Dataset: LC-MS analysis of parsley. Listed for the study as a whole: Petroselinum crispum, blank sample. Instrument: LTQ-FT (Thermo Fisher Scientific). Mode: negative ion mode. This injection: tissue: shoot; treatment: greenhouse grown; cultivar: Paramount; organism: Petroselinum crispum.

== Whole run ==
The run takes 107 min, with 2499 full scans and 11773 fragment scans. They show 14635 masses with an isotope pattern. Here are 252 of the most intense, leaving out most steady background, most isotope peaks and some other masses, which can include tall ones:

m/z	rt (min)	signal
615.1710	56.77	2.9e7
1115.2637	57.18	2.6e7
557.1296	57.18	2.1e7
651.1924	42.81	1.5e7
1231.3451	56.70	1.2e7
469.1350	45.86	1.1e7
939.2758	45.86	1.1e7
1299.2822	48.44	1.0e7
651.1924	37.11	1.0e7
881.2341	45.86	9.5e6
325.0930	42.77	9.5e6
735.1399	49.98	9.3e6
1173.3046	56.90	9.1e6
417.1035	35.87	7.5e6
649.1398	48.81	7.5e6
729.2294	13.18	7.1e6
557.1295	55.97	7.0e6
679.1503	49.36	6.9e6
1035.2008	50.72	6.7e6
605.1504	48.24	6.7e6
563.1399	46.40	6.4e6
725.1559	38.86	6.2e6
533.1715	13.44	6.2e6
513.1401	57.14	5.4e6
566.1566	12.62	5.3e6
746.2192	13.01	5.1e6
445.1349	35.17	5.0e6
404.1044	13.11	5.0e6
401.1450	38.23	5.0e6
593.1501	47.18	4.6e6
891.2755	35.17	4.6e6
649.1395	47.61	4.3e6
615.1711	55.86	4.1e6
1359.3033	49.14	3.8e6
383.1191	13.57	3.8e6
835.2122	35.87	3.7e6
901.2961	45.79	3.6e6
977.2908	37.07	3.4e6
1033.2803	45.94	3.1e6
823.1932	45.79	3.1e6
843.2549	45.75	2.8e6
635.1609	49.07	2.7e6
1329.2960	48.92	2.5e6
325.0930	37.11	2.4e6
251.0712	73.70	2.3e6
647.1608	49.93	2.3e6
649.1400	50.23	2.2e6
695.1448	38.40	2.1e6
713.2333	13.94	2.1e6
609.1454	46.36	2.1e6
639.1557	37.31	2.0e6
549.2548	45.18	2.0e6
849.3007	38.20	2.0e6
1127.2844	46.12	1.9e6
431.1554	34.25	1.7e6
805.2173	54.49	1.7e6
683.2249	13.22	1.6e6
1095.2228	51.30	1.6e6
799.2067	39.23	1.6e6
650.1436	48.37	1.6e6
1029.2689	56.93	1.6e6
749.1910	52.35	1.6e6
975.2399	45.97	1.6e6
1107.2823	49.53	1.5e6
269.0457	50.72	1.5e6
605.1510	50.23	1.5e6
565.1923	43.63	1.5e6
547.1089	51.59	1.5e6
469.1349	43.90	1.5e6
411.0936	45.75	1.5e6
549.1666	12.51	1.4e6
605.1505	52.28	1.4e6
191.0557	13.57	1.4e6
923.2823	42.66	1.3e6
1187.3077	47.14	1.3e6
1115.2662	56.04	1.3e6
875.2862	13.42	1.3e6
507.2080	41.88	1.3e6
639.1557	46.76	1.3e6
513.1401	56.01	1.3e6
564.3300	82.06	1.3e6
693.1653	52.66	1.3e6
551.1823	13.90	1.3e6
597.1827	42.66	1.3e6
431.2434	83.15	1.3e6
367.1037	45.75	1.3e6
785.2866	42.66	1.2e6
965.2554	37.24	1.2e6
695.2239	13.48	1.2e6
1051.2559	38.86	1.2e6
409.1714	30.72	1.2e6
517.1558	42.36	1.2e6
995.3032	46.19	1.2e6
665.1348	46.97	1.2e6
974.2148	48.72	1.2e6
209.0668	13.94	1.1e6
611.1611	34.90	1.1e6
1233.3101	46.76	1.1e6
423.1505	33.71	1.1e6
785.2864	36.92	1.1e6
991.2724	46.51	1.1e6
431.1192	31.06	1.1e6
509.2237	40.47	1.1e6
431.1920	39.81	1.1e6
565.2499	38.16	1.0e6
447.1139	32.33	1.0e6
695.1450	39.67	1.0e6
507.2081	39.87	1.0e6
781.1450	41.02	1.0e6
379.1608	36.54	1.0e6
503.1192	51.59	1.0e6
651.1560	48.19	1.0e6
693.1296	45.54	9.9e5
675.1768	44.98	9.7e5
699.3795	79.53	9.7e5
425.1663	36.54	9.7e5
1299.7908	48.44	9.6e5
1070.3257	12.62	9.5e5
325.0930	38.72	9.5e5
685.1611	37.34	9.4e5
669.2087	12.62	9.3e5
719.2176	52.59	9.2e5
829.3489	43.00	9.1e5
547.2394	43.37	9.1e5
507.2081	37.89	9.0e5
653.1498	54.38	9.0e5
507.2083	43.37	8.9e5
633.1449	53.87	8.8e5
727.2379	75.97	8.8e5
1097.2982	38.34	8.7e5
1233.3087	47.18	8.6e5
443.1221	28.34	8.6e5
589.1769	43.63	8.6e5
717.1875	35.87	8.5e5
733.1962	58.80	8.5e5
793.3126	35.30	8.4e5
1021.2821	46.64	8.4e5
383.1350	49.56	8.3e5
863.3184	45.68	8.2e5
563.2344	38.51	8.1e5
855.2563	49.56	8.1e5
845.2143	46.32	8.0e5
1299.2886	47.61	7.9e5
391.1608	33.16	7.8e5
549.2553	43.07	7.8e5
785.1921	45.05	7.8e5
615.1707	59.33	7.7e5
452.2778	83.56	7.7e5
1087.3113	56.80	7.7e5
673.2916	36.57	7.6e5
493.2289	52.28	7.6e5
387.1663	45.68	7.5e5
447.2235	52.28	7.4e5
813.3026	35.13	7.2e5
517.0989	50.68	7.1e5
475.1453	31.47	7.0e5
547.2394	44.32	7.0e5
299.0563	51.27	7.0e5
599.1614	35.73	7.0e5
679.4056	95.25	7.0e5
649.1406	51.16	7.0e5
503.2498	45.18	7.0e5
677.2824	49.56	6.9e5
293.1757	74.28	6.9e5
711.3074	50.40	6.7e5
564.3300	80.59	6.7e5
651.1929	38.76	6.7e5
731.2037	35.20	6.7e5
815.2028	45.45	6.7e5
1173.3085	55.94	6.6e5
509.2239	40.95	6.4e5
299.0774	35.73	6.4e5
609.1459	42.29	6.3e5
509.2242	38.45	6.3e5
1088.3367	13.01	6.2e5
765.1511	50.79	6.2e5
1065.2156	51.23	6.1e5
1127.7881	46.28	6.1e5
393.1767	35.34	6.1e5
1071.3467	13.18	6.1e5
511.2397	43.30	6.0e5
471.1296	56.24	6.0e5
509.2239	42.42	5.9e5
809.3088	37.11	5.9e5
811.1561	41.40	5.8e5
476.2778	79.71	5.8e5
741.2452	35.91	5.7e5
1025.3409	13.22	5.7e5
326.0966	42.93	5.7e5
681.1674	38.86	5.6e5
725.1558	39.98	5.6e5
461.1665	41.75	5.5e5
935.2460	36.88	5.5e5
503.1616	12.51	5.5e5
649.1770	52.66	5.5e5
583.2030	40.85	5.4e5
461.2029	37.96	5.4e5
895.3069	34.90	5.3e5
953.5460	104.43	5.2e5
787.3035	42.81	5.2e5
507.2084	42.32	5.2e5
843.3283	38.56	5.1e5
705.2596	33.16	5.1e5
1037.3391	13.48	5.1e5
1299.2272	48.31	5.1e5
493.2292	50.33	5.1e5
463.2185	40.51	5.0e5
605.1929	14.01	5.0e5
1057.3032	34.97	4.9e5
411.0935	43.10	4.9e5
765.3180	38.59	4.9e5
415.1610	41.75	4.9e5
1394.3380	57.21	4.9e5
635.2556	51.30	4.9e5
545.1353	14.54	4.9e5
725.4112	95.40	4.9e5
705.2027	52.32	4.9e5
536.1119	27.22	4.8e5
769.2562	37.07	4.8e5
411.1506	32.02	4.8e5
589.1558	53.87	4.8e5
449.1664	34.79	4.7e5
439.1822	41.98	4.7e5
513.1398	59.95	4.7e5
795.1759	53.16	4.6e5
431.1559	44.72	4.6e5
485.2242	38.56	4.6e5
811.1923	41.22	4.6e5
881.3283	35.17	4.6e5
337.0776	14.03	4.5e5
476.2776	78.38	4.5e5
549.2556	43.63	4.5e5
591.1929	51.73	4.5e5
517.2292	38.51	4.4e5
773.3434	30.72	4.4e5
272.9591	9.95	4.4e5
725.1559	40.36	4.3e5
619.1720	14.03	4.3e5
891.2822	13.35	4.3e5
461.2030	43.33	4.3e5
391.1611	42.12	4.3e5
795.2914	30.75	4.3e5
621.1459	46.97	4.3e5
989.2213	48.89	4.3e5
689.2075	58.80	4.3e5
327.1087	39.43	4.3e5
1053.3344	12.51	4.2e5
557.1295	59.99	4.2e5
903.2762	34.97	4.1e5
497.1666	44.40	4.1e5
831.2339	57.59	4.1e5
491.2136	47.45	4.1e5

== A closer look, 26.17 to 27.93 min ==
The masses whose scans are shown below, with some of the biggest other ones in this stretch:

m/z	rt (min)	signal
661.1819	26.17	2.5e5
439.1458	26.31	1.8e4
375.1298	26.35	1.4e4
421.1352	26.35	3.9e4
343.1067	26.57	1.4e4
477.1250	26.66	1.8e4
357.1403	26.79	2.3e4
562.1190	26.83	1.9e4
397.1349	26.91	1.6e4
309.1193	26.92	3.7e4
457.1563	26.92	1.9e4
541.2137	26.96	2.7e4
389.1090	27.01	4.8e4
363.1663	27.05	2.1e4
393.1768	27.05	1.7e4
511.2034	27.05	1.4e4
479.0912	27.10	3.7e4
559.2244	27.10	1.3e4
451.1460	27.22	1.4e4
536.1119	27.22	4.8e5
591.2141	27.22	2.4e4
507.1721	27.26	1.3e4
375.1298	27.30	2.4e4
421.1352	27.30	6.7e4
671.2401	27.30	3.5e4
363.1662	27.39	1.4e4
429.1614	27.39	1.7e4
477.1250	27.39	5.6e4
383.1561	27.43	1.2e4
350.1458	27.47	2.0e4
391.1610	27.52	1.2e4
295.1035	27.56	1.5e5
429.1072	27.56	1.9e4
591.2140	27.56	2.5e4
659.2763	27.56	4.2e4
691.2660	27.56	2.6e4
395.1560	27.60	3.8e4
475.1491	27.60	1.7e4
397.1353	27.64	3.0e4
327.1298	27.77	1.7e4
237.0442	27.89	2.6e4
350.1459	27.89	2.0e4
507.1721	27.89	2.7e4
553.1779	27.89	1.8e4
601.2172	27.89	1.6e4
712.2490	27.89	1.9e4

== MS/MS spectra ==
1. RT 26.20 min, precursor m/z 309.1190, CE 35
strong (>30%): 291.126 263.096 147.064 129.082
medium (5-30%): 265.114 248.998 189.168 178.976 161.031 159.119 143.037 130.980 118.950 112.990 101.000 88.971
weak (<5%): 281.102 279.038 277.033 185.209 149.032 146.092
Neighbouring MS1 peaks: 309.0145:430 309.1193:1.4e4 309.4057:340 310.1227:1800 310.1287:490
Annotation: Tentative composition C12H21O9-. This scan alone may not settle the call. Much of the strong signal is not assigned to this ion.

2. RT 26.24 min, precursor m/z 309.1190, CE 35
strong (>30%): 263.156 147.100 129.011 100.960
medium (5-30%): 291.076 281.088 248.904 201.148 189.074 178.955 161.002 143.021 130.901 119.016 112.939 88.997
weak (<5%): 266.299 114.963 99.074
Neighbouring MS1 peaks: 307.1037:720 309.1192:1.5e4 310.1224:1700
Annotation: Tentative composition C12H21O9-. This scan alone may not settle the call. Much of the strong signal is not assigned to this ion.

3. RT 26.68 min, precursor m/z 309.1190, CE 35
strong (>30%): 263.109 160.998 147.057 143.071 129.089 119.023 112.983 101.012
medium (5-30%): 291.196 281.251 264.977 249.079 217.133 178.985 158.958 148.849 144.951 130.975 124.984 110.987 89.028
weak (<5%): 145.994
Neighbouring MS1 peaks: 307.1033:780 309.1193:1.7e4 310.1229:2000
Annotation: Tentative composition C12H21O9-. Much of the strong signal is not assigned to this ion.

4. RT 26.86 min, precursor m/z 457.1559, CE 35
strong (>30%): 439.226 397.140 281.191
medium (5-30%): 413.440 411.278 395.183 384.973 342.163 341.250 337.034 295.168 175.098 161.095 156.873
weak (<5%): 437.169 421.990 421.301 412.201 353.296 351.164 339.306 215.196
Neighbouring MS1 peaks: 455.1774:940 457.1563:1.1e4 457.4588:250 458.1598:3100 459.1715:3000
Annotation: Tentative composition C17H29O14-. This scan alone may not settle the call. Much of the strong signal is not assigned to this ion.

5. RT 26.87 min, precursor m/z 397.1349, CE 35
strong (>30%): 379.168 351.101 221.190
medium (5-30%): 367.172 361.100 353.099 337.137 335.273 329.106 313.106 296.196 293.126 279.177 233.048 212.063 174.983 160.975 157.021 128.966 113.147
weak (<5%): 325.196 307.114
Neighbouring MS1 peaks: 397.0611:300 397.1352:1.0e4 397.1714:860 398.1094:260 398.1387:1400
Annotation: Tentative composition C15H25O12-. This ion alone may not settle the call. Much of the strong signal is not assigned to this ion.

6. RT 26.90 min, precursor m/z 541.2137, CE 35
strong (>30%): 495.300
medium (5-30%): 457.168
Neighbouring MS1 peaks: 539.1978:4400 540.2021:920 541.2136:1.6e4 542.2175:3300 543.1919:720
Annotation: Tentative composition C22H37O15-. This scan alone may not settle the call. Much of the strong signal is not assigned to this ion.

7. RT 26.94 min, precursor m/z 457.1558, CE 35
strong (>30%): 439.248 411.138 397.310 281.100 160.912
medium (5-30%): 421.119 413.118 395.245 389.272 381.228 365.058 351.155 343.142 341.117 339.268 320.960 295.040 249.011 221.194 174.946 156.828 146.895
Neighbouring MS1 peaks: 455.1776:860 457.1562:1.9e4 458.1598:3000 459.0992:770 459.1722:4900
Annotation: Tentative composition C17H29O14-. This scan alone may not settle the call. Much of the strong signal is not assigned to this ion.

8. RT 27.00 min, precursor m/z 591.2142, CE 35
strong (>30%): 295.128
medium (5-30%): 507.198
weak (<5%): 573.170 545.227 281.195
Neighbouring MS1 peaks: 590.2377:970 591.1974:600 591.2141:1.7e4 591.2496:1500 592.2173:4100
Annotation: Formula candidates: C24H39N4O9S2-, score 0.16. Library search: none.

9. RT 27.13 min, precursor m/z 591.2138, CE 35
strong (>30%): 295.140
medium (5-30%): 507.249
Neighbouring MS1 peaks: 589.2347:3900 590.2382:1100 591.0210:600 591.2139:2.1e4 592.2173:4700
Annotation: Formula candidates: C33H33F2N2O4S-, score 0.38. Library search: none.

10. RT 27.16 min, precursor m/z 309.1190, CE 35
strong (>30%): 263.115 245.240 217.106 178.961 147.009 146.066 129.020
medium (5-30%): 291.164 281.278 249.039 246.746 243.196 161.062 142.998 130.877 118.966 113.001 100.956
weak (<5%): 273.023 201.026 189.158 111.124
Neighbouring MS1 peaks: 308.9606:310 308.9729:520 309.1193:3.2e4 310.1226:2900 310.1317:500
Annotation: Tentative composition C12H21O9-.

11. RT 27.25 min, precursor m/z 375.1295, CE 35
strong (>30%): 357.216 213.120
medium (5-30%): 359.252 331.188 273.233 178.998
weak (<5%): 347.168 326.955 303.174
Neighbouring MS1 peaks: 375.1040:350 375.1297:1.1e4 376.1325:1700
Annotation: Tentative composition C16H23O10-. This scan alone may not settle the call.

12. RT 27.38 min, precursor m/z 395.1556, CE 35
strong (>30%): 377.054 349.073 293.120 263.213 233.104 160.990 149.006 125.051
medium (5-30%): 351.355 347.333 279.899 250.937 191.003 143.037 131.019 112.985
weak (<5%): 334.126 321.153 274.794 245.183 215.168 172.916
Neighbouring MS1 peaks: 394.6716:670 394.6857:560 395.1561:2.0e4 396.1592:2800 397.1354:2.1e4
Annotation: Tentative composition C16H27O11-. This ion alone may not settle the call. Much of the strong signal is not assigned to this ion.

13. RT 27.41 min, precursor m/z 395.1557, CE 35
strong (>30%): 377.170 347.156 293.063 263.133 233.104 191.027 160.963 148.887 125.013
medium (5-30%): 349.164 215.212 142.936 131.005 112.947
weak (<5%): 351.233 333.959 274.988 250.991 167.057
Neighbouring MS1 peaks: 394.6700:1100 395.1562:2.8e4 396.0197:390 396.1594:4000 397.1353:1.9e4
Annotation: Tentative composition C16H27O11-. This ion alone may not settle the call. Much of the strong signal is not assigned to this ion.

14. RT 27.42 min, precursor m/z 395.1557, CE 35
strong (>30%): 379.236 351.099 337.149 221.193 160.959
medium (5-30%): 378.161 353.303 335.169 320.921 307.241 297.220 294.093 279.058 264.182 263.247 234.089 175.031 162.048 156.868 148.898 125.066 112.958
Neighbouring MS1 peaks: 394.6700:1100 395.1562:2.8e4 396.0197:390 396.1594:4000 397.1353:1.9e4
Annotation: Tentative composition C16H27O11-. This ion alone may not settle the call. Much of the strong signal is not assigned to this ion.

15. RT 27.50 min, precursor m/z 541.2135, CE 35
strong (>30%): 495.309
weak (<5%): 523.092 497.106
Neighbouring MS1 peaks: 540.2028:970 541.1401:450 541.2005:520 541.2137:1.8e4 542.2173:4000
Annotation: Tentative composition C22H37O15-. This scan alone may not settle the call. Much of the strong signal is not assigned to this ion.

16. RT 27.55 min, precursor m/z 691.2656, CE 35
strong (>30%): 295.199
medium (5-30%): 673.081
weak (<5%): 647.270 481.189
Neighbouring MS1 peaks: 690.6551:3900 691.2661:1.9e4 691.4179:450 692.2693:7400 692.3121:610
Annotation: Formula candidates: C40H39N2O9-, score 0.25. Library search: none.

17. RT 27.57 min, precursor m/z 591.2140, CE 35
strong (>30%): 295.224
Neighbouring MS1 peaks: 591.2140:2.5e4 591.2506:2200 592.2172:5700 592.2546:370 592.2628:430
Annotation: Formula candidates: C35H31N2O7-, score 0.26. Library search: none.

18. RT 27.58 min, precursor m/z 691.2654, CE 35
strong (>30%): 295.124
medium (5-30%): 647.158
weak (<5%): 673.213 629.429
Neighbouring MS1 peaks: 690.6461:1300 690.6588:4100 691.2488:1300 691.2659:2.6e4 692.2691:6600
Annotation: Formula candidates: C40H39N2O9-, score 0.24. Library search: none.

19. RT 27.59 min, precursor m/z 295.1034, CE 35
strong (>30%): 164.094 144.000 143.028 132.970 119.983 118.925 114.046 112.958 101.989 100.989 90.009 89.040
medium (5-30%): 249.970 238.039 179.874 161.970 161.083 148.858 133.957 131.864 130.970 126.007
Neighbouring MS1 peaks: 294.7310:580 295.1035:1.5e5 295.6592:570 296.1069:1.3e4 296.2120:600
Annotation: No formula scored well. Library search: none.

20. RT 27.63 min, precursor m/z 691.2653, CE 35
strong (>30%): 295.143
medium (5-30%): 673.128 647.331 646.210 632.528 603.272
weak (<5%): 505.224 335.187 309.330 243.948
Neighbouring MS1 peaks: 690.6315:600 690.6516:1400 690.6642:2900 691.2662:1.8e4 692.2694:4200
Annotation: Formula candidates: C40H39N2O9-, score 0.25. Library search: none.

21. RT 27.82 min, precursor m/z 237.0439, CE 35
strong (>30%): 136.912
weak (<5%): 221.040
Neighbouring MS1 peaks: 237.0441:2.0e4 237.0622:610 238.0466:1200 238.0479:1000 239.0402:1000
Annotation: Reads as inorganic or metal-containing ion.

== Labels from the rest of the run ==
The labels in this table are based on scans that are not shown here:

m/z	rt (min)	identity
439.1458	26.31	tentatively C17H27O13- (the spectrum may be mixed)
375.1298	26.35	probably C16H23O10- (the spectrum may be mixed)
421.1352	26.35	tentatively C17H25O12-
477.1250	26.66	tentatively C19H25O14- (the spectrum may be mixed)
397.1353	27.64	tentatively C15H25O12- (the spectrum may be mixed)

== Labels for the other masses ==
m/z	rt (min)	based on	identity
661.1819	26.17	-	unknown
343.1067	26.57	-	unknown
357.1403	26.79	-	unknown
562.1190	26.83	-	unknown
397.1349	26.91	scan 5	tentatively C15H25O12- (the spectrum may be mixed)
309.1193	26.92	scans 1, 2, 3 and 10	tentatively C12H21O9- (the spectrum may be mixed)
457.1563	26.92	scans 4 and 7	tentatively C17H29O14- (the spectrum may be mixed)
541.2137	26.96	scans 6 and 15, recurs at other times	tentatively C22H37O15- (the spectrum may be mixed) (perhaps background, or a peak's tail)
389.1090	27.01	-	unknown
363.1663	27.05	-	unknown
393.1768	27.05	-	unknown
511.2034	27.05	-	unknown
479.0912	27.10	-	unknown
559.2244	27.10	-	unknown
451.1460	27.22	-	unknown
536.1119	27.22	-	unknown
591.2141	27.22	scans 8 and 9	unknown
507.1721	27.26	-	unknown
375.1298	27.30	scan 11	tentatively C16H23O10-
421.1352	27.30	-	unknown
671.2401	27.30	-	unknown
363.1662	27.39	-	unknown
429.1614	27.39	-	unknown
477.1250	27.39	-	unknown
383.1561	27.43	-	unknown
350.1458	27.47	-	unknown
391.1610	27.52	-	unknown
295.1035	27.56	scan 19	unknown
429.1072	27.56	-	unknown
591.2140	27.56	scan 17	unknown
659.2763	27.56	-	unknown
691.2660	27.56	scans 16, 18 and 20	unknown
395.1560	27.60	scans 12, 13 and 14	tentatively C16H27O11- (the spectrum may be mixed)
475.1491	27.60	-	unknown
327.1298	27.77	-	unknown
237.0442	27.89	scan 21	probably an inorganic or metal-containing ion
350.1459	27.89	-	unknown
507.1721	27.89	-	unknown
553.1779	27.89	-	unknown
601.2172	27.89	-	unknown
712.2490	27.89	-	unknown